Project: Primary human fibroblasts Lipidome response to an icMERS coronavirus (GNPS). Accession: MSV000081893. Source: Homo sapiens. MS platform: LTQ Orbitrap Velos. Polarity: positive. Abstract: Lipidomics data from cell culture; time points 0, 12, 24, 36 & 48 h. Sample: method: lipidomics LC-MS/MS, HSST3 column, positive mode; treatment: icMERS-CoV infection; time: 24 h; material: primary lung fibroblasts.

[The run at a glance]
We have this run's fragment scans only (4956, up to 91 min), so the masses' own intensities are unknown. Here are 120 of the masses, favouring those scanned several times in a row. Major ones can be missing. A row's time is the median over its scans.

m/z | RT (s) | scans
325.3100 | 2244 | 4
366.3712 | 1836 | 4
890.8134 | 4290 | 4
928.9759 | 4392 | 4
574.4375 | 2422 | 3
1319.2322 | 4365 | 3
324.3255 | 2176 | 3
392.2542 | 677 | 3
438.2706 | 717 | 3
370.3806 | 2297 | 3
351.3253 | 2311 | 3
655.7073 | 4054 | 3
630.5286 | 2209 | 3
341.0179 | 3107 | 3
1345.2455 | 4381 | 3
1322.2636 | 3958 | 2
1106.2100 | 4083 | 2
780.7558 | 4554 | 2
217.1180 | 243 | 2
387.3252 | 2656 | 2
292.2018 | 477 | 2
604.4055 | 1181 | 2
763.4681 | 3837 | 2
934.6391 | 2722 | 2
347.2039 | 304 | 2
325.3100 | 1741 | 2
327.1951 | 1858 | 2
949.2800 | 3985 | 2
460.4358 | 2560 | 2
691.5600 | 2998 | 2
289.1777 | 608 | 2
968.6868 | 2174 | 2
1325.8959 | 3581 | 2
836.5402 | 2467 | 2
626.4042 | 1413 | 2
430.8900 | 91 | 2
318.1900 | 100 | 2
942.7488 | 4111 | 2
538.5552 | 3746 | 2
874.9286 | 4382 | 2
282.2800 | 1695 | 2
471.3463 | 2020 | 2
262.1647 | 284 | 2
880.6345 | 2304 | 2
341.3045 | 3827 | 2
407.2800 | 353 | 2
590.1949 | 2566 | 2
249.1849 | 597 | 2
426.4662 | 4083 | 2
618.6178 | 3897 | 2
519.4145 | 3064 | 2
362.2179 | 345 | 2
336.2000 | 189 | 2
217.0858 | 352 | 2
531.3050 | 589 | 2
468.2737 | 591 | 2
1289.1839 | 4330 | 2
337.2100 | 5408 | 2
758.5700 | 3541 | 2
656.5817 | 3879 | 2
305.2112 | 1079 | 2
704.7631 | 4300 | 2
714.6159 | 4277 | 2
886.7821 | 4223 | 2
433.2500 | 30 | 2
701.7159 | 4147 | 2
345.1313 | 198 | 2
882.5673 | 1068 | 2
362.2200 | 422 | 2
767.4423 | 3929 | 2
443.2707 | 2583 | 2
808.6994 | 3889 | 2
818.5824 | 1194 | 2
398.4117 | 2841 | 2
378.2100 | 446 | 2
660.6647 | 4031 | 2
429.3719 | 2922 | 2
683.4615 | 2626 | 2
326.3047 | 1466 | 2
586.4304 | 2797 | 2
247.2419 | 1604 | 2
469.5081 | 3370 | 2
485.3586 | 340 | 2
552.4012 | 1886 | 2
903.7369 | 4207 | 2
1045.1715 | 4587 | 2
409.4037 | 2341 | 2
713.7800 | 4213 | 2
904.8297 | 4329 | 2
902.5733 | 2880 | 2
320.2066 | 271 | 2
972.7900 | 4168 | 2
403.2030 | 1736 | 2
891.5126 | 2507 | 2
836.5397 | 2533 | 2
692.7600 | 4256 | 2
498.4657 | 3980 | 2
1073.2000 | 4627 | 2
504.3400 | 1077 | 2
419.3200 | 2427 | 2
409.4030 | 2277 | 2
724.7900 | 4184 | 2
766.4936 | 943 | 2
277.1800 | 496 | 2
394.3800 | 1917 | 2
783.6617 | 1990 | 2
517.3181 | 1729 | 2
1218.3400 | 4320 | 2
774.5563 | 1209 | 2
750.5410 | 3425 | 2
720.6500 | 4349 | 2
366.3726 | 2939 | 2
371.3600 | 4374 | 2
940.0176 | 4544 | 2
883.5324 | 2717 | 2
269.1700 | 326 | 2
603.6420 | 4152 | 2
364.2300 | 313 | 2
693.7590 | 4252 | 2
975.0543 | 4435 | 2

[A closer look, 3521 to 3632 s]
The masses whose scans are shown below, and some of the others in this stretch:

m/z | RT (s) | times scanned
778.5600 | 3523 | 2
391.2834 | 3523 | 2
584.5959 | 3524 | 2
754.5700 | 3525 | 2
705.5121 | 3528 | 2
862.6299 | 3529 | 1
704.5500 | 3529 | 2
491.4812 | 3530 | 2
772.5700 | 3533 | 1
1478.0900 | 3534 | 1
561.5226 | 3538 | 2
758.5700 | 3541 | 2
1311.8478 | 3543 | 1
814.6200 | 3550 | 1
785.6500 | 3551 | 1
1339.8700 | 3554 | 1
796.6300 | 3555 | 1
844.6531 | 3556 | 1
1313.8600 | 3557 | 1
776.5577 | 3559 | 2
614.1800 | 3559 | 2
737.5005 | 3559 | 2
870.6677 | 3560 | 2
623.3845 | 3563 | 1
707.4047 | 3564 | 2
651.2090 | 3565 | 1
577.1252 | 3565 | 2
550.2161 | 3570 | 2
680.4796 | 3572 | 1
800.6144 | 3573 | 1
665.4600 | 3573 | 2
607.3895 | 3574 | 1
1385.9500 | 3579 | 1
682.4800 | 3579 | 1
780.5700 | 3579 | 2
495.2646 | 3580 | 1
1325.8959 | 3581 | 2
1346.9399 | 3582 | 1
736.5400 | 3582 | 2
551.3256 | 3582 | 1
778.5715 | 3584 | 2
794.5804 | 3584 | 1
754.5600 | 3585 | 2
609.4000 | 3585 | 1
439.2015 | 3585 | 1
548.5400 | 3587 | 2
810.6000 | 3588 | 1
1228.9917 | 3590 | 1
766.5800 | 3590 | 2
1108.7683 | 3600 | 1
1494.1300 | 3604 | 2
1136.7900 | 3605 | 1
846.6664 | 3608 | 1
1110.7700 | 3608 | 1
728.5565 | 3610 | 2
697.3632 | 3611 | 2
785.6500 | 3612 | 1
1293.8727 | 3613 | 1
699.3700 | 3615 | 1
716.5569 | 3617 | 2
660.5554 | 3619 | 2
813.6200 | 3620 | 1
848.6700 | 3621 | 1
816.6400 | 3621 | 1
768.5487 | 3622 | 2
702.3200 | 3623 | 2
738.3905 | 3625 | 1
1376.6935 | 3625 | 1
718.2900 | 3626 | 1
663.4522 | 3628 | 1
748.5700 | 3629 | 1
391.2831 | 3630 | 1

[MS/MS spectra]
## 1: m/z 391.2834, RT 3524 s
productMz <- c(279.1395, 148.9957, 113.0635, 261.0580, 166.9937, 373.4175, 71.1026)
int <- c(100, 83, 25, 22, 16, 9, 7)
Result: Best ion formula, uncertain: C24H39O4+. This scan alone may not settle the call. Some main peaks are unassigned, so the spectrum may be mixed.

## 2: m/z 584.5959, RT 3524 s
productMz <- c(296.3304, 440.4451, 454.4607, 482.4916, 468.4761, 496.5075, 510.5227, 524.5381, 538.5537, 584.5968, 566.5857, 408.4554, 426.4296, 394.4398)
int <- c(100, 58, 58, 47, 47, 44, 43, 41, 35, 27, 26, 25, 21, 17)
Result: Best ion formula, uncertain: C37H78NO3+.
Peak formulas, by exact mass:
m/z 296.3304 C20H42N+
m/z 394.4398 C27H56N+
m/z 408.4554 C28H58N+
m/z 426.4296 C27H56NO2+
m/z 440.4451 C28H58NO2+
m/z 454.4607 C29H60NO2+
m/z 468.4761 C30H62NO2+
m/z 482.4916 C31H64NO2+
m/z 496.5075 C32H66NO2+
m/z 510.5227 C33H68NO2+
m/z 524.5381 C34H70NO2+
m/z 538.5537 C35H72NO2+
m/z 566.5857 C37H76NO2+
m/z 584.5968 C37H78NO3+ (precursor)

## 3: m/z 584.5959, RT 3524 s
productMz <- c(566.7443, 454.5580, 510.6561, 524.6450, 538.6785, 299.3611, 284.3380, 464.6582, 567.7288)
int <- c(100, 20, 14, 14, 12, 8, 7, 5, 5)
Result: Reads as inorganic or metal-containing ion.

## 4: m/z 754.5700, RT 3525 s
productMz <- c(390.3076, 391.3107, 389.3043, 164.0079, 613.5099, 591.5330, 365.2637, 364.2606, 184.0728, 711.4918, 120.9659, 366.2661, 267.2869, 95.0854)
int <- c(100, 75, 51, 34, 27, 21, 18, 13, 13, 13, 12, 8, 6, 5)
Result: Fragments with one fitting formula: 95.0854 C7H11+. Ranked ion formulas (unconfirmed): C41H82NNaO7P+, score 0.35. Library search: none.

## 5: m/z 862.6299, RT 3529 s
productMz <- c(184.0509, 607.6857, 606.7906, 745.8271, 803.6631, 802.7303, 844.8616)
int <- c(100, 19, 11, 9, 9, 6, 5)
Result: Tentatively the lipid PC 42:6 (C50H88NO8P, [M+H]+).

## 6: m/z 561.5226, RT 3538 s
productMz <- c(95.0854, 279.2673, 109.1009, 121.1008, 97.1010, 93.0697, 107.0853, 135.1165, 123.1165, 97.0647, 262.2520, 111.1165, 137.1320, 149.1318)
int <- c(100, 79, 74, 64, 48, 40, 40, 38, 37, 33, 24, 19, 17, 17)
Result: Likely formula C37H68O3 ([M+H]+, ion C37H69O3+).
Peak formulas, by exact mass:
m/z 93.0697 C7H9+
m/z 95.0854 C7H11+
m/z 97.0647 C6H9O+
m/z 97.1010 C7H13+
m/z 107.0853 C8H11+
m/z 109.1009 C8H13+
m/z 111.1165 C8H15+
m/z 121.1008 C9H13+
m/z 123.1165 C9H15+
m/z 135.1165 C10H15+
m/z 137.1320 C10H17+
m/z 149.1318 C11H17+
m/z 279.2673 C19H35O+

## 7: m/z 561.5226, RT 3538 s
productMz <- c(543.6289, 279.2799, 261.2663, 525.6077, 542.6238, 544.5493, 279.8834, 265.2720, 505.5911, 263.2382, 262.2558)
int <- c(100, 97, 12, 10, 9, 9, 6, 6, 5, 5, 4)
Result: Best ion formula, uncertain: C37H69O3+. This scan alone may not settle the call. Some main peaks are unassigned, so the spectrum may be mixed.

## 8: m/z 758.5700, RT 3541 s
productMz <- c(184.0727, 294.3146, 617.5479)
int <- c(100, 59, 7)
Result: Best ion formula, uncertain: C42H81NO8P+. This scan alone may not settle the call.
Peak formulas, by exact mass:
m/z 184.0727 C5H15NO4P+
m/z 294.3146 C20H40N+
m/z 617.5479 C40H73O4+

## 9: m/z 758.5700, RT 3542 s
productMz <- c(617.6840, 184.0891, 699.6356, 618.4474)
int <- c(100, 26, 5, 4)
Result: Best ion formula, uncertain: C42H81NO8P+. This scan alone may not settle the call. Some main peaks are unassigned, so the spectrum may be mixed.

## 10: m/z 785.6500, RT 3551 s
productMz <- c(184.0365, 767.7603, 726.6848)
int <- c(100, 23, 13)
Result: Likely formula C45H89N2O6P ([M+H]+, ion C45H90N2O6P+).
Peak formulas, by exact mass:
m/z 184.0365 C4H11NO5P+

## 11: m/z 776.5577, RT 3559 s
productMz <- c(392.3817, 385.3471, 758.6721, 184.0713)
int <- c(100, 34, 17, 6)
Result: Best ion formula, uncertain: C45H79NO7P+. Some main peaks are unassigned, so the spectrum may be mixed.

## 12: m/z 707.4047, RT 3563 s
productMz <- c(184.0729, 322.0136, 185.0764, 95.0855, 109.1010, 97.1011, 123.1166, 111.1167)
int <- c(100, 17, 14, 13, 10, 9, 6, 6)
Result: Fragments with one fitting formula: 123.1166 C9H15+, 111.1167 C8H15+, 109.1010 C8H13+, 97.1011 C7H13+, 95.0855 C7H11+. Formula: undetermined. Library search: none.

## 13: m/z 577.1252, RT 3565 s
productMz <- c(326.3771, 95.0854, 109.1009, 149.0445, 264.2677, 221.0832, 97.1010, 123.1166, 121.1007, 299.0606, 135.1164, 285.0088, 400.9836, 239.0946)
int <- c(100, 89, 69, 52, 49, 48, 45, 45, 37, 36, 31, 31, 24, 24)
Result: Fragments with one fitting formula: 135.1164 C10H15+, 123.1166 C9H15+, 121.1007 C9H13+, 109.1009 C8H13+, 97.1010 C7H13+, 95.0854 C7H11+. Formula: undetermined. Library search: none.

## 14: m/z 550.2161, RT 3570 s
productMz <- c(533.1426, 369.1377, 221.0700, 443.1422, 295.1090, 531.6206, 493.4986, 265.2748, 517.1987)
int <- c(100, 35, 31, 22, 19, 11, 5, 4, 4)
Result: Reads as siloxane background ion. This scan alone may not settle the call.

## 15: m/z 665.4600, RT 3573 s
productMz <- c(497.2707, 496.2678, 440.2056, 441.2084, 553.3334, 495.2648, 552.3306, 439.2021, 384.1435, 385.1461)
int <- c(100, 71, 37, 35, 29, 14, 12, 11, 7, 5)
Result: Best ion formula, uncertain: C42H64O4P+. The selected precursor is its M+2 isotope peak.

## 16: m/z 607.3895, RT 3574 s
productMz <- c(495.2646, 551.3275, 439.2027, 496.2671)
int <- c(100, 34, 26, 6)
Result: Likely formula C38H55O4P ([M+H]+, ion C38H56O4P+).
Structure candidates for C38H55O4P [M+H]+, most likely first:
CC(C)(C)c1ccc(OP(=O)(Oc2ccc(C(C)(C)C)cc2C(C)(C)C)Oc2ccc(C(C)(C)C)cc2C(C)(C)C)cc1 (in silico): 0.16
(2-tert-butylphenyl) bis(2,4-ditert-butylphenyl) phosphate, CC(C)(C)c1ccc(OP(=O)(Oc2ccccc2C(C)(C)C)Oc2ccc(C(C)(C)C)cc2C(C)(C)C)c(C(C)(C)C)c1: 0.04
something else: 0.80
Peak formulas, by exact mass:
m/z 439.2027 C26H32O4P+
m/z 495.2646 C30H40O4P+
m/z 551.3275 C34H48O4P+

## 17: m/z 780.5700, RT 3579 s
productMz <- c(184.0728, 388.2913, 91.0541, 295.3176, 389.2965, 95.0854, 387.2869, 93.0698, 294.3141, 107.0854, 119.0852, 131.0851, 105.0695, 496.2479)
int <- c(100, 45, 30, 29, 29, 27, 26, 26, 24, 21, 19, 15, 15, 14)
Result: Fragments with one fitting formula: 131.0851 C10H11+, 119.0852 C9H11+, 107.0854 C8H11+, 105.0695 C8H9+, 95.0854 C7H11+, 93.0698 C7H9+, 91.0541 C7H7+. Possible markers: 91.0541 (benzyl or tropylium). Formula: undetermined. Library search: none.

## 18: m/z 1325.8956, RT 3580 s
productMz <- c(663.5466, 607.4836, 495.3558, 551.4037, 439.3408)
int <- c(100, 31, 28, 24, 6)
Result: Best ion formula, uncertain: C84H127O8P2+. This ion alone may not settle the call. Some main peaks are unassigned, so the spectrum may be mixed.

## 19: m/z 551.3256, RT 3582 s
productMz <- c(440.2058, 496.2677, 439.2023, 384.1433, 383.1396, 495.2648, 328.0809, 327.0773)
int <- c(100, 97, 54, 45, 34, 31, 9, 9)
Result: Precursor loses C4H8 to 495.2648. Ranked ion formulas (unconfirmed): C27H53O7P2+, score 0.15. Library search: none.

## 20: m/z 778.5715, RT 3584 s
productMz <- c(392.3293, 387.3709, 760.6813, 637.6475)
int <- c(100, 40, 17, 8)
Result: Composition C45H81NO7P+; not identified further. This scan alone may not settle the call.

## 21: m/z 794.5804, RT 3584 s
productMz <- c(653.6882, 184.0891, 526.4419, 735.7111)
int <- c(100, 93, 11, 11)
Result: Best ion formula, uncertain: C44H86KNO6P+. This ion alone may not settle the call. Some main peaks are unassigned, so the spectrum may be mixed.

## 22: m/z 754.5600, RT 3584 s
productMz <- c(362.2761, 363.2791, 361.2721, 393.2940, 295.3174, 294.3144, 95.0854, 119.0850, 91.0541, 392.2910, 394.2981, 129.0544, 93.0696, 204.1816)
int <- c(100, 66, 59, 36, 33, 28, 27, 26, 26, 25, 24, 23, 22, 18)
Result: Fragments with one fitting formula: 119.0850 C9H11+, 95.0854 C7H11+, 93.0696 C7H9+, 91.0541 C7H7+. Possible markers: 91.0541 (benzyl or tropylium). Formula: undetermined. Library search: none.

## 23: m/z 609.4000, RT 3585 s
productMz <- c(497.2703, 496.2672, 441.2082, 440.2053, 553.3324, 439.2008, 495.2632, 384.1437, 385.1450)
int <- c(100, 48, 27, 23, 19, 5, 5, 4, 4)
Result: Best ion formula, uncertain: C38H56O4P+. The selected precursor is its M+2 isotope peak.

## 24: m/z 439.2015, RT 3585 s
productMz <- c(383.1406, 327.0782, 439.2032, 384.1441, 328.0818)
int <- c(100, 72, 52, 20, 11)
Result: Likely formula C26H31O4P ([M+H]+, ion C26H32O4P+).
Peak formulas, by exact mass:
m/z 327.0782 C18H16O4P+
m/z 383.1406 C22H24O4P+
m/z 439.2032 C26H32O4P+ (precursor)

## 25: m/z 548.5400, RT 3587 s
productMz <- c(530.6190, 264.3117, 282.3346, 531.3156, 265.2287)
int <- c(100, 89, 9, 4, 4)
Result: Composition C36H70NO2+; not identified further. This scan alone may not settle the call. Some main peaks are unassigned, so the spectrum may be mixed.

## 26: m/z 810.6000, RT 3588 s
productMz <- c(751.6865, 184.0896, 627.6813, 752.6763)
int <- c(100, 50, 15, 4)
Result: Best ion formula, uncertain: C46H85NO8P+. Some main peaks are unassigned, so the spectrum may be mixed.

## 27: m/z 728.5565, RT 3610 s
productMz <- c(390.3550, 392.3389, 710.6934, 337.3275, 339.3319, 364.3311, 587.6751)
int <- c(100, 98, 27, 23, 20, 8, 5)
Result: Likely formula C41H78NO7P ([M+H]+, ion C41H79NO7P+). This scan alone may not settle the call.
Peak formulas, by exact mass:
m/z 390.3550 C22H48NO4+

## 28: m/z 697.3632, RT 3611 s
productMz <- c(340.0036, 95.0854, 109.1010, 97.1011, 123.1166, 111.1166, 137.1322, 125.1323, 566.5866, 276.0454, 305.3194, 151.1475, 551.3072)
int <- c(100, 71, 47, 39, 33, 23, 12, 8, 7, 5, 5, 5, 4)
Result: Fragments with one fitting formula: 137.1322 C10H17+, 125.1323 C9H17+, 123.1166 C9H15+, 111.1166 C8H15+, 109.1010 C8H13+, 97.1011 C7H13+, 95.0854 C7H11+. Formula: undetermined. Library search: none.

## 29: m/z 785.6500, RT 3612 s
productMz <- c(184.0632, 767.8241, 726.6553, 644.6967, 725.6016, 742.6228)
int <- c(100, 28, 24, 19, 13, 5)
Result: Tentatively the lipid SM 40:2;O2 (C45H89N2O6P, [M+H]+).

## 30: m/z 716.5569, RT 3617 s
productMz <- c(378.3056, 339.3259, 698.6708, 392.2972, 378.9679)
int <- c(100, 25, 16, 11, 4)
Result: Composition C40H79NO7P+; not identified further. This scan alone may not settle the call.
Peak formulas, by exact mass:
m/z 339.3259 C22H43O2+

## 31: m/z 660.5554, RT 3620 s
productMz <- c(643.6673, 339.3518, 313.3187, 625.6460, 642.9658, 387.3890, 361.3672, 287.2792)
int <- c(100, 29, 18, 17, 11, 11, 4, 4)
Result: Composition C41H74NO5+; not identified further. This scan alone may not settle the call. Some main peaks are unassigned, so the spectrum may be mixed.

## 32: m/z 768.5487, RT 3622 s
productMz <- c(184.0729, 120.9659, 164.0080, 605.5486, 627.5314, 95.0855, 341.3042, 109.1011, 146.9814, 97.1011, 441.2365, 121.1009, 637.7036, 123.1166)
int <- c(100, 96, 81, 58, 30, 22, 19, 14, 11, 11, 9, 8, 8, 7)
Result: Precursor loses C2H8NO4P to 627.5314. Fragments with one fitting formula: 123.1166 C9H15+, 121.1009 C9H13+, 109.1011 C8H13+, 97.1011 C7H13+, 95.0855 C7H11+. Formula: undetermined. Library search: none.

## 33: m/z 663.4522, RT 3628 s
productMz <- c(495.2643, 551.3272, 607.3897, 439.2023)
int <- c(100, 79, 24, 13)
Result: Likely Tris(2,4-di-tert-butylphenyl)phosphate, CC(C)(C)c1ccc(OP(=O)(Oc2ccc(C(C)(C)C)cc2C(C)(C)C)Oc2ccc(C(C)(C)C)cc2C(C)(C)C)c(C(C)(C)C)c1 or a close isomer (C42H63O4P, [M+H]+).
Structure candidates for C42H63O4P [M+H]+, most likely first:
Tris(2,4-di-tert-butylphenyl)phosphate, CC(C)(C)c1ccc(OP(=O)(Oc2ccc(C(C)(C)C)cc2C(C)(C)C)Oc2ccc(C(C)(C)C)cc2C(C)(C)C)c(C(C)(C)C)c1: 0.40
tris(3,5-ditert-butylphenyl) phosphate, CC(C)(C)c1cc(OP(=O)(Oc2cc(C(C)(C)C)cc(C(C)(C)C)c2)Oc2cc(C(C)(C)C)cc(C(C)(C)C)c2)cc(C(C)(C)C)c1: 0.04
something else: 0.56
Peak formulas, by exact mass:
m/z 439.2023 C26H32O4P+
m/z 495.2643 C30H40O4P+
m/z 551.3272 C34H48O4P+
m/z 607.3897 C38H56O4P+

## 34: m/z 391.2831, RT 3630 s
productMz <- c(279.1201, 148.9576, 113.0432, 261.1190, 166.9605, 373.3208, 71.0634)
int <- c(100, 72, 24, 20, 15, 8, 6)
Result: Best ion formula, uncertain: C24H39O4+. This scan alone may not settle the call. Some main peaks are unassigned, so the spectrum may be mixed.

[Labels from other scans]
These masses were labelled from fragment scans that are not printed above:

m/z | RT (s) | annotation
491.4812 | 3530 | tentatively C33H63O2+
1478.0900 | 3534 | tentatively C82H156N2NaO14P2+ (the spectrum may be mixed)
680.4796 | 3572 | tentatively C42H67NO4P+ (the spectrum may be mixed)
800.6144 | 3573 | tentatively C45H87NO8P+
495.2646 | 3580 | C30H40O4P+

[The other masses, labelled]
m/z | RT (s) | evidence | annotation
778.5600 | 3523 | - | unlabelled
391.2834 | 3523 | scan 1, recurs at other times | tentatively C24H39O4+ (the spectrum may be mixed) (perhaps background, or a peak's tail)
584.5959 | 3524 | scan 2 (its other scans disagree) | tentatively C37H78NO3+
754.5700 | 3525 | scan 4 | unlabelled
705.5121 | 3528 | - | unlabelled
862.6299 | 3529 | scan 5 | tentatively PC 42:6, C50H88NO8P [M+H]+
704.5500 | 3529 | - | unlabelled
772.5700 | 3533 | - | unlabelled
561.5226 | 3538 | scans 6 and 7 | probably C37H68O3 [M+H]+
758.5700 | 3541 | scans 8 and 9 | tentatively C42H81NO8P+
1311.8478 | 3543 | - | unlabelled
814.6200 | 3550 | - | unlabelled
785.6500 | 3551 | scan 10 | probably C45H89N2O6P [M+H]+
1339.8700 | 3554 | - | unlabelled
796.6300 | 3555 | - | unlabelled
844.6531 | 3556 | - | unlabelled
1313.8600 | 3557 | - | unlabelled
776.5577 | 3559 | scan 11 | tentatively C45H79NO7P+ (the spectrum may be mixed)
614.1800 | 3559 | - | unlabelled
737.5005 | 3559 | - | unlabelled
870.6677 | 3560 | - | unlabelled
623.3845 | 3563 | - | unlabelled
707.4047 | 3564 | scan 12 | unlabelled
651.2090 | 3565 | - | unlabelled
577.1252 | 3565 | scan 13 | unlabelled
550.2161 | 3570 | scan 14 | probably a siloxane background ion
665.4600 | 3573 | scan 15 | perhaps an isotope peak of C42H64O4P+
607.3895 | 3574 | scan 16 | probably C38H55O4P [M+H]+
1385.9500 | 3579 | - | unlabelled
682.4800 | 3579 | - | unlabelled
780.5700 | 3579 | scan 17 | unlabelled
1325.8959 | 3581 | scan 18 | tentatively C84H127O8P2+ (the spectrum may be mixed)
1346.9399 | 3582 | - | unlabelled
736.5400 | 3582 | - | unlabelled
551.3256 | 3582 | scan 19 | unlabelled
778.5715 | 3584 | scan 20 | probably C45H81NO7P+
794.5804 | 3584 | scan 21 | tentatively C44H86KNO6P+ (the spectrum may be mixed)
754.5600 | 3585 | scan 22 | unlabelled
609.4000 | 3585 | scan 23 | perhaps an isotope peak of C38H56O4P+
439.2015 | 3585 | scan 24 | probably C26H31O4P [M+H]+
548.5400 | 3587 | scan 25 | probably C36H70NO2+ (the spectrum may be mixed)
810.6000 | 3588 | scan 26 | tentatively C46H85NO8P+ (the spectrum may be mixed)
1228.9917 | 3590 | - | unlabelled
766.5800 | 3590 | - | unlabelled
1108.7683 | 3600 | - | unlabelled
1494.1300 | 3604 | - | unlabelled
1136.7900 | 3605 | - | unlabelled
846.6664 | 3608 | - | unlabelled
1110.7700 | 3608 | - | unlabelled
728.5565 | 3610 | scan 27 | probably C41H78NO7P [M+H]+
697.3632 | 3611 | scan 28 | unlabelled
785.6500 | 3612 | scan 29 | tentatively SM 40:2;O2, C45H89N2O6P [M+H]+
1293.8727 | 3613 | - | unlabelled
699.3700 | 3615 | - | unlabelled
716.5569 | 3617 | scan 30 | probably C40H79NO7P+
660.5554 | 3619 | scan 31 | probably C41H74NO5+ (the spectrum may be mixed)
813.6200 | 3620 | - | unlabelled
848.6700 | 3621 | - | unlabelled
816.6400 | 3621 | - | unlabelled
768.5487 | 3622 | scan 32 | unlabelled
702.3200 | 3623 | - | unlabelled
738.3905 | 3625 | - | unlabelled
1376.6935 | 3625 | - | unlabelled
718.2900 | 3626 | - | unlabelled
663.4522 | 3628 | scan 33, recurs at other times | likely Tris(2,4-di-tert-butylphenyl)phosphate or an isomer, C42H63O4P [M+H]+, usually a lab contaminant (perhaps background, or a peak's tail)
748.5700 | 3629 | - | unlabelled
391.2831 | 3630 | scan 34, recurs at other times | tentatively C24H39O4+ (the spectrum may be mixed) (perhaps background, or a peak's tail)